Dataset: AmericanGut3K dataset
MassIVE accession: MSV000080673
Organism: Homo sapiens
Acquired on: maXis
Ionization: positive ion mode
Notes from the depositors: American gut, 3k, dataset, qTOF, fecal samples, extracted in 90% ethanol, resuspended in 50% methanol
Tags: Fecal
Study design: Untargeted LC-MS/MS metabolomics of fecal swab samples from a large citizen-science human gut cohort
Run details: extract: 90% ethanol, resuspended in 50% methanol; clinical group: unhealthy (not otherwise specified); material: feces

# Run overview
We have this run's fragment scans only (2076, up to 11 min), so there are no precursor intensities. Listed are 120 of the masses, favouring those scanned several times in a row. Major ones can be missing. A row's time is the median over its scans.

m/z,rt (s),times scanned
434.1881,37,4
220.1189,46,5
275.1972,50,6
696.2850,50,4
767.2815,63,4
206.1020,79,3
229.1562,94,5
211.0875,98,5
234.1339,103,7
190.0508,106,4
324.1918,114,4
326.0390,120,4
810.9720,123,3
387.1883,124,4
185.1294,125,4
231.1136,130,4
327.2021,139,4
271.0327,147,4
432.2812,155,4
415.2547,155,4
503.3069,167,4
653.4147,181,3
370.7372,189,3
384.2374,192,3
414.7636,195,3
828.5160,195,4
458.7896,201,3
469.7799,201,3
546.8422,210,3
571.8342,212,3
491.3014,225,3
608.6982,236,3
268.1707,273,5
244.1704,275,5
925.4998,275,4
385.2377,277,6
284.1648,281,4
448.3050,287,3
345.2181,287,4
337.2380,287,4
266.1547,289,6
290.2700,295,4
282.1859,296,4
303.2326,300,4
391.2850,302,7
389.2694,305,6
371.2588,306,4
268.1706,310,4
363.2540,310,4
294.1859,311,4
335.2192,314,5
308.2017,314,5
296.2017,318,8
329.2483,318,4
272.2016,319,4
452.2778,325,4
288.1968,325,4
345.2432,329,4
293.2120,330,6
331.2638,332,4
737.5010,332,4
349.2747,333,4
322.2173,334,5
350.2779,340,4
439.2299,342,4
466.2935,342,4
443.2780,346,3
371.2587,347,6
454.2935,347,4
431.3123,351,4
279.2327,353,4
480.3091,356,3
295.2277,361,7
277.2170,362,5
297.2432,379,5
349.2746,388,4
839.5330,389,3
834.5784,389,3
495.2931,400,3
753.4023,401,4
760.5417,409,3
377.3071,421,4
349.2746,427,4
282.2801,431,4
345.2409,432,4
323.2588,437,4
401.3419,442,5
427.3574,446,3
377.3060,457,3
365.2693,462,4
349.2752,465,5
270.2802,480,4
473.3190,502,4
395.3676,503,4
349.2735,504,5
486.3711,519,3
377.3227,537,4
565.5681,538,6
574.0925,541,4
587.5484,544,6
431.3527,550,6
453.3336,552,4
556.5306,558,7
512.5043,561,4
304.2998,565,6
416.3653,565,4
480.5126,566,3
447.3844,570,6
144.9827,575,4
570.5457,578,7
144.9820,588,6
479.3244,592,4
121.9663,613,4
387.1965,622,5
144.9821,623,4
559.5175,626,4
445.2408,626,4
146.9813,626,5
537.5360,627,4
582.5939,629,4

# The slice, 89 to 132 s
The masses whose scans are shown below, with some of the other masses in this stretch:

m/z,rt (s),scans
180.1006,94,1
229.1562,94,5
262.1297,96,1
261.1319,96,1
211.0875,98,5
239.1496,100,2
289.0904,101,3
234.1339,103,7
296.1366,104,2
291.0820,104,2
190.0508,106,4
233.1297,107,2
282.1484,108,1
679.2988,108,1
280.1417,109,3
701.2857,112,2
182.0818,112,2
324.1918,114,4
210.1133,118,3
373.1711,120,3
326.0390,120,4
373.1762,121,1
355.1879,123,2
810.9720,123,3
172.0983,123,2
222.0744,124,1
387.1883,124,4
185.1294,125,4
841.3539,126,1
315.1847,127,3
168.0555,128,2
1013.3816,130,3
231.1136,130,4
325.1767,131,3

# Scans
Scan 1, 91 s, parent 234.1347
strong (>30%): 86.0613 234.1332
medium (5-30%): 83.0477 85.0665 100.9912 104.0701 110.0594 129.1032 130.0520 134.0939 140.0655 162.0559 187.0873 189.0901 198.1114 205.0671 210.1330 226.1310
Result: Tentatively Hopantenic acid, CC(C)(CO)C(O)C(=O)NCCCC(=O)O or a related isomer (C10H19NO5, [M+H]+).

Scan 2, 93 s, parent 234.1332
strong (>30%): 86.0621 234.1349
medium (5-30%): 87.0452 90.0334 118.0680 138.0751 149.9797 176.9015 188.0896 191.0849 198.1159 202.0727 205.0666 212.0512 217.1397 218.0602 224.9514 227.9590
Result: Ion formula probably C10H20NO5+.

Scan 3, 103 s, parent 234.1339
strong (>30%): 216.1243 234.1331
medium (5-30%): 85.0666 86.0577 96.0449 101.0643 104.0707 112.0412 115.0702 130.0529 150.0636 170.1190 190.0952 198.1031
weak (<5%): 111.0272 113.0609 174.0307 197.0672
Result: [M+H]+ of C10H19NO5; best candidate, uncertain: Hopantenic acid, CC(C)(CO)C(O)C(=O)NCCCC(=O)O.

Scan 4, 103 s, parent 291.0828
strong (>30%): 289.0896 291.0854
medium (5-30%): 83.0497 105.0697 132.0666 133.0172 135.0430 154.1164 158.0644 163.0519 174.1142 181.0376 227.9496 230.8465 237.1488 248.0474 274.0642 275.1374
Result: By mass alone: 132.0666 C5H10NO3+, 105.0697 C8H9+. No confident formula. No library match.

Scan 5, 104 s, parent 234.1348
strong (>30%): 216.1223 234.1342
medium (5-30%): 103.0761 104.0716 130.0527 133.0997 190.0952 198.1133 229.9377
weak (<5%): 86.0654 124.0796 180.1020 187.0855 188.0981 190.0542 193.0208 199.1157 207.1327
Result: Composition C10H20NO5+; not identified further. This scan alone may not settle the call.

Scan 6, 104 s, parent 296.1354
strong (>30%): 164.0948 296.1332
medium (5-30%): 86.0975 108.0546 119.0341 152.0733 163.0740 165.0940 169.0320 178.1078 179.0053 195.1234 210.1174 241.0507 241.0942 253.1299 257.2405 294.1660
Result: Ion formula probably C12H18N5O4+.
Possible structures for C12H17N5O4 [M+H]+ (probability): 0.26 N6,N6-Dimethyladenosine, CN(C)c1ncnc2c1ncn2C1OC(CO)C(O)C1O | 0.74 none of these
Peaks: m/z 86.0975 C5H12N+ | m/z 119.0341 C4H7O4+ | m/z 241.0942 C9H13N4O4+ (C3H5N lost) | m/z 253.1299 C11H17N4O3+ (HNCO lost) | m/z 296.1332 C12H18N5O4+ (precursor)

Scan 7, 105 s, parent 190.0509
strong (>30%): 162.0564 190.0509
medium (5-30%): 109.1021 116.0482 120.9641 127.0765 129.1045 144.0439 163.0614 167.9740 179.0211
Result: [M+H]+ of C10H7NO3; best candidate, uncertain: Kynurenic acid, O=C(O)c1cc(=O)c2ccccc2[nH]1. This scan alone may not settle the call.
Possible structures for C10H7NO3 [M+H]+ (probability): 0.53 Kynurenic acid, O=C(O)c1cc(=O)c2ccccc2[nH]1 | 0.10 8-hydroxy-2-quinolinecarboxylic acid, O=C(O)c1ccc2cccc(O)c2n1 | 0.37 none of these
Peaks: m/z 162.0564 C9H8NO2+ (CO lost) | m/z 190.0509 C10H8NO3+ (precursor)

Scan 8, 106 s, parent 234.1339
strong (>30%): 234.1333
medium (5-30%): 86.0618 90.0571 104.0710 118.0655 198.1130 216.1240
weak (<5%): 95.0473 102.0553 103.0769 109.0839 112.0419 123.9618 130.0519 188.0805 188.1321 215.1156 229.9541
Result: Tentatively Hopantenic acid, CC(C)(CO)C(O)C(=O)NCCCC(=O)O or a related isomer (C10H19NO5, [M+H]+).
Possible structures for C10H19NO5 [M+H]+ (probability): 0.35 Hopantenic acid, CC(C)(CO)C(O)C(=O)NCCCC(=O)O | 0.65 none of these
Peaks: m/z 102.0553 C4H8NO2+ | m/z 104.0710 C4H10NO2+ | m/z 118.0655 C8H8N+ | m/z 198.1130 C10H16NO3+ (2 H2O lost) | m/z 216.1240 C10H18NO4+ (H2O lost) | m/z 234.1333 C10H20NO5+ (precursor)

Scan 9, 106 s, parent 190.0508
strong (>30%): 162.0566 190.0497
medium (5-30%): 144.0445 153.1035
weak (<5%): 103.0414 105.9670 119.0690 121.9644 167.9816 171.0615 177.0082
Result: [M+H]+ of C10H7NO3; best candidate, uncertain: Kynurenic acid, O=C(O)c1cc(=O)c2ccccc2[nH]1.
Possible structures for C10H7NO3 [M+H]+ (probability): 0.57 Kynurenic acid, O=C(O)c1cc(=O)c2ccccc2[nH]1 | 0.11 8-hydroxy-2-quinolinecarboxylic acid, O=C(O)c1ccc2cccc(O)c2n1 | 0.32 none of these
Peaks: m/z 144.0445 C9H6NO+ (CH2O2 lost) | m/z 162.0566 C9H8NO2+ (CO lost) | m/z 190.0497 C10H8NO3+ (precursor)

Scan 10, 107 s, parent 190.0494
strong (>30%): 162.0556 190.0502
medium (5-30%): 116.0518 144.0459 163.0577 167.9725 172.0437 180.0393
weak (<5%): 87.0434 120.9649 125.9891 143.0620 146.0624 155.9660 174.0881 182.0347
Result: [M+H]+ of C10H7NO3; best candidate, uncertain: Kynurenic acid, O=C(O)c1cc(=O)c2ccccc2[nH]1. This scan alone may not settle the call.
Possible structures for C10H7NO3 [M+H]+ (probability): 0.54 Kynurenic acid, O=C(O)c1cc(=O)c2ccccc2[nH]1 | 0.10 8-hydroxy-2-quinolinecarboxylic acid, O=C(O)c1ccc2cccc(O)c2n1 | 0.36 none of these
Peaks: m/z 144.0459 C9H6NO+ (CH2O2 lost) | m/z 162.0556 C9H8NO2+ (CO lost) | m/z 190.0502 C10H8NO3+ (precursor)

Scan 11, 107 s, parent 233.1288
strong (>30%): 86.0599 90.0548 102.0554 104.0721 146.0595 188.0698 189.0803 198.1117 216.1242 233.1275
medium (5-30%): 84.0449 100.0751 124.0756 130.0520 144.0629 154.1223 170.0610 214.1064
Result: By mass alone: 104.0721 C4H10NO2+, 102.0554 C4H8NO2+, 86.0599 C4H8NO+, 84.0449 C4H6NO+. Commonly read as 84.0449 (glutamate or glutamine fragment), though other structures fit. No confident formula. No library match.

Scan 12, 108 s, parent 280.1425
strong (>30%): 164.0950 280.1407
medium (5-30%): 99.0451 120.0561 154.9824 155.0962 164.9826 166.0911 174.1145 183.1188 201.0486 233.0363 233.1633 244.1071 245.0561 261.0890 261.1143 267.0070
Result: By mass alone: 99.0451 C5H7O2+. No confident formula. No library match.

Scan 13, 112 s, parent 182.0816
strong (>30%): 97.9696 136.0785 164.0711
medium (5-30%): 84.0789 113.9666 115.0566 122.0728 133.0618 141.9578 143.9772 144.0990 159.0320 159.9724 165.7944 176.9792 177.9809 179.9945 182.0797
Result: Ion formula probably C9H12NO3+.

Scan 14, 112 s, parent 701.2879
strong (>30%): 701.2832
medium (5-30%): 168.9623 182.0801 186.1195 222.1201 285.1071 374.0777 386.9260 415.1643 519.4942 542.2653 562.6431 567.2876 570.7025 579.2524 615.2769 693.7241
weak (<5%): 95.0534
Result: Ion formula probably C27H50NaO19+. This ion alone may not settle the call.

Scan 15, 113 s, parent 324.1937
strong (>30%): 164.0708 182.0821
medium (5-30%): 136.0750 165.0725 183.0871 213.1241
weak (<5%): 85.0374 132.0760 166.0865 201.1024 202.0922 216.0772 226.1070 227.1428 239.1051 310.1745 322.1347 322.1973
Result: Ion formula probably C16H26N3O4+.
Peaks: m/z 164.0708 C9H10NO2+ | m/z 182.0821 C9H12NO3+ | m/z 213.1241 C10H17N2O3+

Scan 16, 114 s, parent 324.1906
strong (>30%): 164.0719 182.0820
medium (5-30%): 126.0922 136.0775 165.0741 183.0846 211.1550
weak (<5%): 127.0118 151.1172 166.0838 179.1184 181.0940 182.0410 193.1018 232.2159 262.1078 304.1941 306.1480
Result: Ion formula probably C16H26N3O4+.
Peaks: m/z 126.0922 C7H12NO+ | m/z 164.0719 C9H10NO2+ | m/z 166.0838 C4H12N3O4+ | m/z 182.0820 C9H12NO3+

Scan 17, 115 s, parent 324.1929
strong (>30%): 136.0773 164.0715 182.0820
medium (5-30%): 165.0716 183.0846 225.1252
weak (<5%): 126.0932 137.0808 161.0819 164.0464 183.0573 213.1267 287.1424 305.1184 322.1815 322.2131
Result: Ion formula probably C16H26N3O4+.
Peaks: m/z 136.0773 C8H10NO+ | m/z 164.0715 C9H10NO2+ | m/z 165.0716 C13H9+ | m/z 182.0820 C9H12NO3+ | m/z 225.1252 C11H17N2O3+ (C5H9NO lost)

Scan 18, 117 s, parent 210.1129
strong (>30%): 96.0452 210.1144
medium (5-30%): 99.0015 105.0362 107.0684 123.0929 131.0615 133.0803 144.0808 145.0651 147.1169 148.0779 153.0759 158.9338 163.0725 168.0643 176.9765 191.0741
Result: Likely formula C11H15NO3 ([M+H]+, ion C11H16NO3+).

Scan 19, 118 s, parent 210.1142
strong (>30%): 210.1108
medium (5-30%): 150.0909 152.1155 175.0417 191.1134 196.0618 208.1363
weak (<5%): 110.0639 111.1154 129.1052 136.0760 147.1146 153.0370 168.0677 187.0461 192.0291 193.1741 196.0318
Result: Losses from the precursor: C3H6 to 168.0677. No confident formula. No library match.

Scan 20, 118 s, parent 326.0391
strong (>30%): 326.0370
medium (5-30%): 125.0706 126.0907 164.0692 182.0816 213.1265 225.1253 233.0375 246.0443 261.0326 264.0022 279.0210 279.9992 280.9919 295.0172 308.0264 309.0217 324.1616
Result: Ion formula probably C11H12N5O3S2+. This scan alone may not settle the call.

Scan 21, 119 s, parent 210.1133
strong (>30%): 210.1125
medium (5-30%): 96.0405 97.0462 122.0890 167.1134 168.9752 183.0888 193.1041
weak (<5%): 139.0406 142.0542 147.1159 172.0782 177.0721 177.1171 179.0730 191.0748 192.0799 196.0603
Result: Ion formula probably C11H16NO3+. This scan alone may not settle the call.

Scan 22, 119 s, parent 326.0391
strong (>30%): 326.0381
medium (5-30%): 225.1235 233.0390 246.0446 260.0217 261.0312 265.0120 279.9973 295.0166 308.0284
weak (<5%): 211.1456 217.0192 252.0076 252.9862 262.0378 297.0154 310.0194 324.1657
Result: [M+H]+ of C11H11N5O3S2, probably Urothion, CSc1c(C(O)CO)sc2nc3nc(N)[nH]c(=O)c3nc12.
Possible structures for C11H11N5O3S2 [M+H]+ (probability): 0.72 Urothion, CSc1c(C(O)CO)sc2nc3nc(N)[nH]c(=O)c3nc12 | 0.28 none of these
Peaks: m/z 217.0192 C9H5N4OS+ | m/z 246.0446 C10H8N5OS+ (CH4O2S lost) | m/z 252.9862 C8H5N4O2S2+ (C3H7NO lost) | m/z 261.0312 C10H7N5O2S+• | m/z 279.9973 C9H6N5O2S2+ (C2H6O lost) | m/z 308.0284 C11H10N5O2S2+ (H2O lost) | m/z 310.0194 C11H10N4O3S2+• | m/z 326.0381 C11H12N5O3S2+ (precursor)

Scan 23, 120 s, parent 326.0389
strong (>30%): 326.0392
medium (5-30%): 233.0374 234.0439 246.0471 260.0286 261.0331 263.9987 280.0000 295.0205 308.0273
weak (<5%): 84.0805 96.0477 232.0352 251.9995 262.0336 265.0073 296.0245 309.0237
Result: [M+H]+ of C11H11N5O3S2, probably Urothion, CSc1c(C(O)CO)sc2nc3nc(N)[nH]c(=O)c3nc12.
Possible structures for C11H11N5O3S2 [M+H]+ (probability): 0.76 Urothion, CSc1c(C(O)CO)sc2nc3nc(N)[nH]c(=O)c3nc12 | 0.24 none of these
Peaks: m/z 233.0374 C9H7N5OS+• | m/z 246.0471 C10H8N5OS+ (CH4O2S lost) | m/z 260.0286 C7H10N5O2S2+ (C4H2O lost) | m/z 261.0331 C10H7N5O2S+• | m/z 295.0205 C10H9N5O2S2+• | m/z 308.0273 C11H10N5O2S2+ (H2O lost) | m/z 326.0392 C11H12N5O3S2+ (precursor)

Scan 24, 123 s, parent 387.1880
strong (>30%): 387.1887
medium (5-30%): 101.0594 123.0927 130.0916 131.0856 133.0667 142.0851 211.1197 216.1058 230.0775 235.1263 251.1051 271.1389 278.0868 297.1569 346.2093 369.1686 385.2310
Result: Composition C16H27N4O7+; not identified further. This scan alone may not settle the call.

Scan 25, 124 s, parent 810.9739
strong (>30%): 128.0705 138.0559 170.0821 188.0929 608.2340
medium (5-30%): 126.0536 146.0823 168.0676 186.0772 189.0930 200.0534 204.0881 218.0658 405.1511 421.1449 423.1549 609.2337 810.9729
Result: By mass alone: 146.0823 C6H12NO3+, 138.0559 C7H8NO2+. No confident formula. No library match.

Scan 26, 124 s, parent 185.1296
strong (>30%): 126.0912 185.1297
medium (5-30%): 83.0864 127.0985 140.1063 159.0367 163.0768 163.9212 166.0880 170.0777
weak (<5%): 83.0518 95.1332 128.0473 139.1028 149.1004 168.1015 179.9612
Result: Likely formula C9H16N2O2 ([M+H]+, ion C9H17N2O2+). This scan alone may not settle the call.
Possible structures for C9H16N2O2 [M+H]+ (probability): 0.36 N-[3-(2-oxopyrrolidin-1-yl)propyl]acetamide, CC(=O)NCCCN1CCCC1=O | 0.64 none of these
Peaks: m/z 83.0864 C6H11+ | m/z 126.0912 C7H12NO+ (C2H5NO lost) | m/z 185.1297 C9H17N2O2+ (precursor)

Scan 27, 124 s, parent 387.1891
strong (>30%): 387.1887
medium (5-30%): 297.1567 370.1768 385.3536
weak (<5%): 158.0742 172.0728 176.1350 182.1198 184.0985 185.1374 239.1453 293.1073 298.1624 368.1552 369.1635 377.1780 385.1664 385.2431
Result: Ion formula probably C16H27N4O7+. This scan alone may not settle the call.

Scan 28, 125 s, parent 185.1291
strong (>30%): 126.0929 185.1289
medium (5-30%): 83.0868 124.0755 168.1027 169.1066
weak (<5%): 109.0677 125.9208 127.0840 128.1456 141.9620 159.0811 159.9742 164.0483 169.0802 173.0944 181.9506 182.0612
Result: Likely formula C9H16N2O2 ([M+H]+, ion C9H17N2O2+). This scan alone may not settle the call.
Peaks: m/z 83.0868 C6H11+ | m/z 124.0755 C7H10NO+ (C2H7NO lost) | m/z 126.0929 C7H12NO+ (C2H5NO lost) | m/z 168.1027 C9H14NO2+ (NH3 lost) | m/z 185.1289 C9H17N2O2+ (precursor)

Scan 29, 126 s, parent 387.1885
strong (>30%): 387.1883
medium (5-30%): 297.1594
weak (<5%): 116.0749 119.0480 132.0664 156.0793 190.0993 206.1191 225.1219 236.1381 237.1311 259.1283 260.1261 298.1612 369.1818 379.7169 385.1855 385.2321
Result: Likely formula C16H26N4O7 ([M+H]+, ion C16H27N4O7+). This scan alone may not settle the call.
Possible structures for C16H26N4O7 [M+H]+ (probability): 0.14 CC(C)C(NC(=O)C1CCCN1C(=O)CNC(=O)C(N)CC(=O)O)C(=O)O (in silico) | 0.86 none of these
Peaks: m/z 119.0480 C6H5N3+• | m/z 132.0664 C5H10NO3+ | m/z 190.0993 C10H12N3O+ | m/z 206.1191 C12H16NO2+ | m/z 260.1261 C10H18N3O5+ | m/z 297.1594 C15H23NO5+•

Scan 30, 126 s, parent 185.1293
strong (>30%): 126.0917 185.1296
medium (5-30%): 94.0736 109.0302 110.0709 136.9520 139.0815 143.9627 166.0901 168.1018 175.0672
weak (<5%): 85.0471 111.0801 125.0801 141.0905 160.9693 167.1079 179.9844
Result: Ion formula probably C9H17N2O2+.
Peaks: m/z 111.0801 C7H11O+ (C2H6N2O lost) | m/z 126.0917 C7H12NO+ (C2H5NO lost) | m/z 168.1018 C9H14NO2+ (NH3 lost) | m/z 185.1296 C9H17N2O2+ (precursor)

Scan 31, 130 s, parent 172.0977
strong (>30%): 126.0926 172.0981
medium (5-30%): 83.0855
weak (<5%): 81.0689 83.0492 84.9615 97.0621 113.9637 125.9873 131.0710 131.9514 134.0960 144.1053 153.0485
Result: Likely formula C8H13NO3 ([M+H]+, ion C8H14NO3+). This scan alone may not settle the call.
Peaks: m/z 83.0492 C5H7O+ (C3H7NO2 lost) | m/z 83.0855 C6H11+ (C2H3NO3 lost) | m/z 126.0926 C7H12NO+ (CH2O2 lost) | m/z 172.0981 C8H14NO3+ (precursor)

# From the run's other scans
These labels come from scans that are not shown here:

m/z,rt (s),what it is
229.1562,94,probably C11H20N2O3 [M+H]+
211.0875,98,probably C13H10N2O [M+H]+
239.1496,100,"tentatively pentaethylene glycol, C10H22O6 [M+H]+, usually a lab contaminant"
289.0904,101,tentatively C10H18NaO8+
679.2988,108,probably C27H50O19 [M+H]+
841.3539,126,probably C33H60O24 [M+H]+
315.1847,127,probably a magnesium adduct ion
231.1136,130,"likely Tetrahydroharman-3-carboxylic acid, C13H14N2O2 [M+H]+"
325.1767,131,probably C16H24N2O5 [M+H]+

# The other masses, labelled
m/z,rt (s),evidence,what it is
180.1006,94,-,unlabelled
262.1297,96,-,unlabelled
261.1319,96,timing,"probably [M+Na]+ of the molecule that gives 239.1496 (tentatively pentaethylene glycol), usually a lab contaminant"
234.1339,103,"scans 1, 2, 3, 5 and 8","tentatively Hopantenic acid or an isomer, C10H19NO5 [M+H]+"
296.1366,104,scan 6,tentatively C12H18N5O4+
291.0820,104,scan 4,unlabelled
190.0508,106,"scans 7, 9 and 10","tentatively Kynurenic acid, C10H7NO3 [M+H]+"
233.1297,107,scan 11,unlabelled
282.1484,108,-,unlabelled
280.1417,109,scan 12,unlabelled
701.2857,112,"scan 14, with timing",probably [M+Na]+ of the molecule that gives 679.2988 (C27H50O19)
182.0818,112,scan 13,tentatively C9H12NO3+
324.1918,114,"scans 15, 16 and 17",tentatively C16H26N3O4+
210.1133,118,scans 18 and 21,probably C11H15NO3 [M+H]+
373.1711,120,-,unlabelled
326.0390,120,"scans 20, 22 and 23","likely Urothion, C11H11N5O3S2 [M+H]+"
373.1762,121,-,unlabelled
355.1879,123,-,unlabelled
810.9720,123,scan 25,unlabelled
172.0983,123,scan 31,probably C8H13NO3 [M+H]+
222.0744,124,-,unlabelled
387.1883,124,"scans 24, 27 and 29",probably C16H26N4O7 [M+H]+
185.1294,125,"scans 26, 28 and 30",probably C9H16N2O2 [M+H]+
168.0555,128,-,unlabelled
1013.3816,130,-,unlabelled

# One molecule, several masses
- At 100 s, 2 masses probably come from one molecule, tentatively pentaethylene glycol (C10H22O6), usually a lab contaminant: 239.1496 [M+H]+ and 261.1319 [M+Na]+.
- At 108 s, 2 masses probably come from one molecule, C27H50O19: 679.2988 [M+H]+ and 701.2857 [M+Na]+.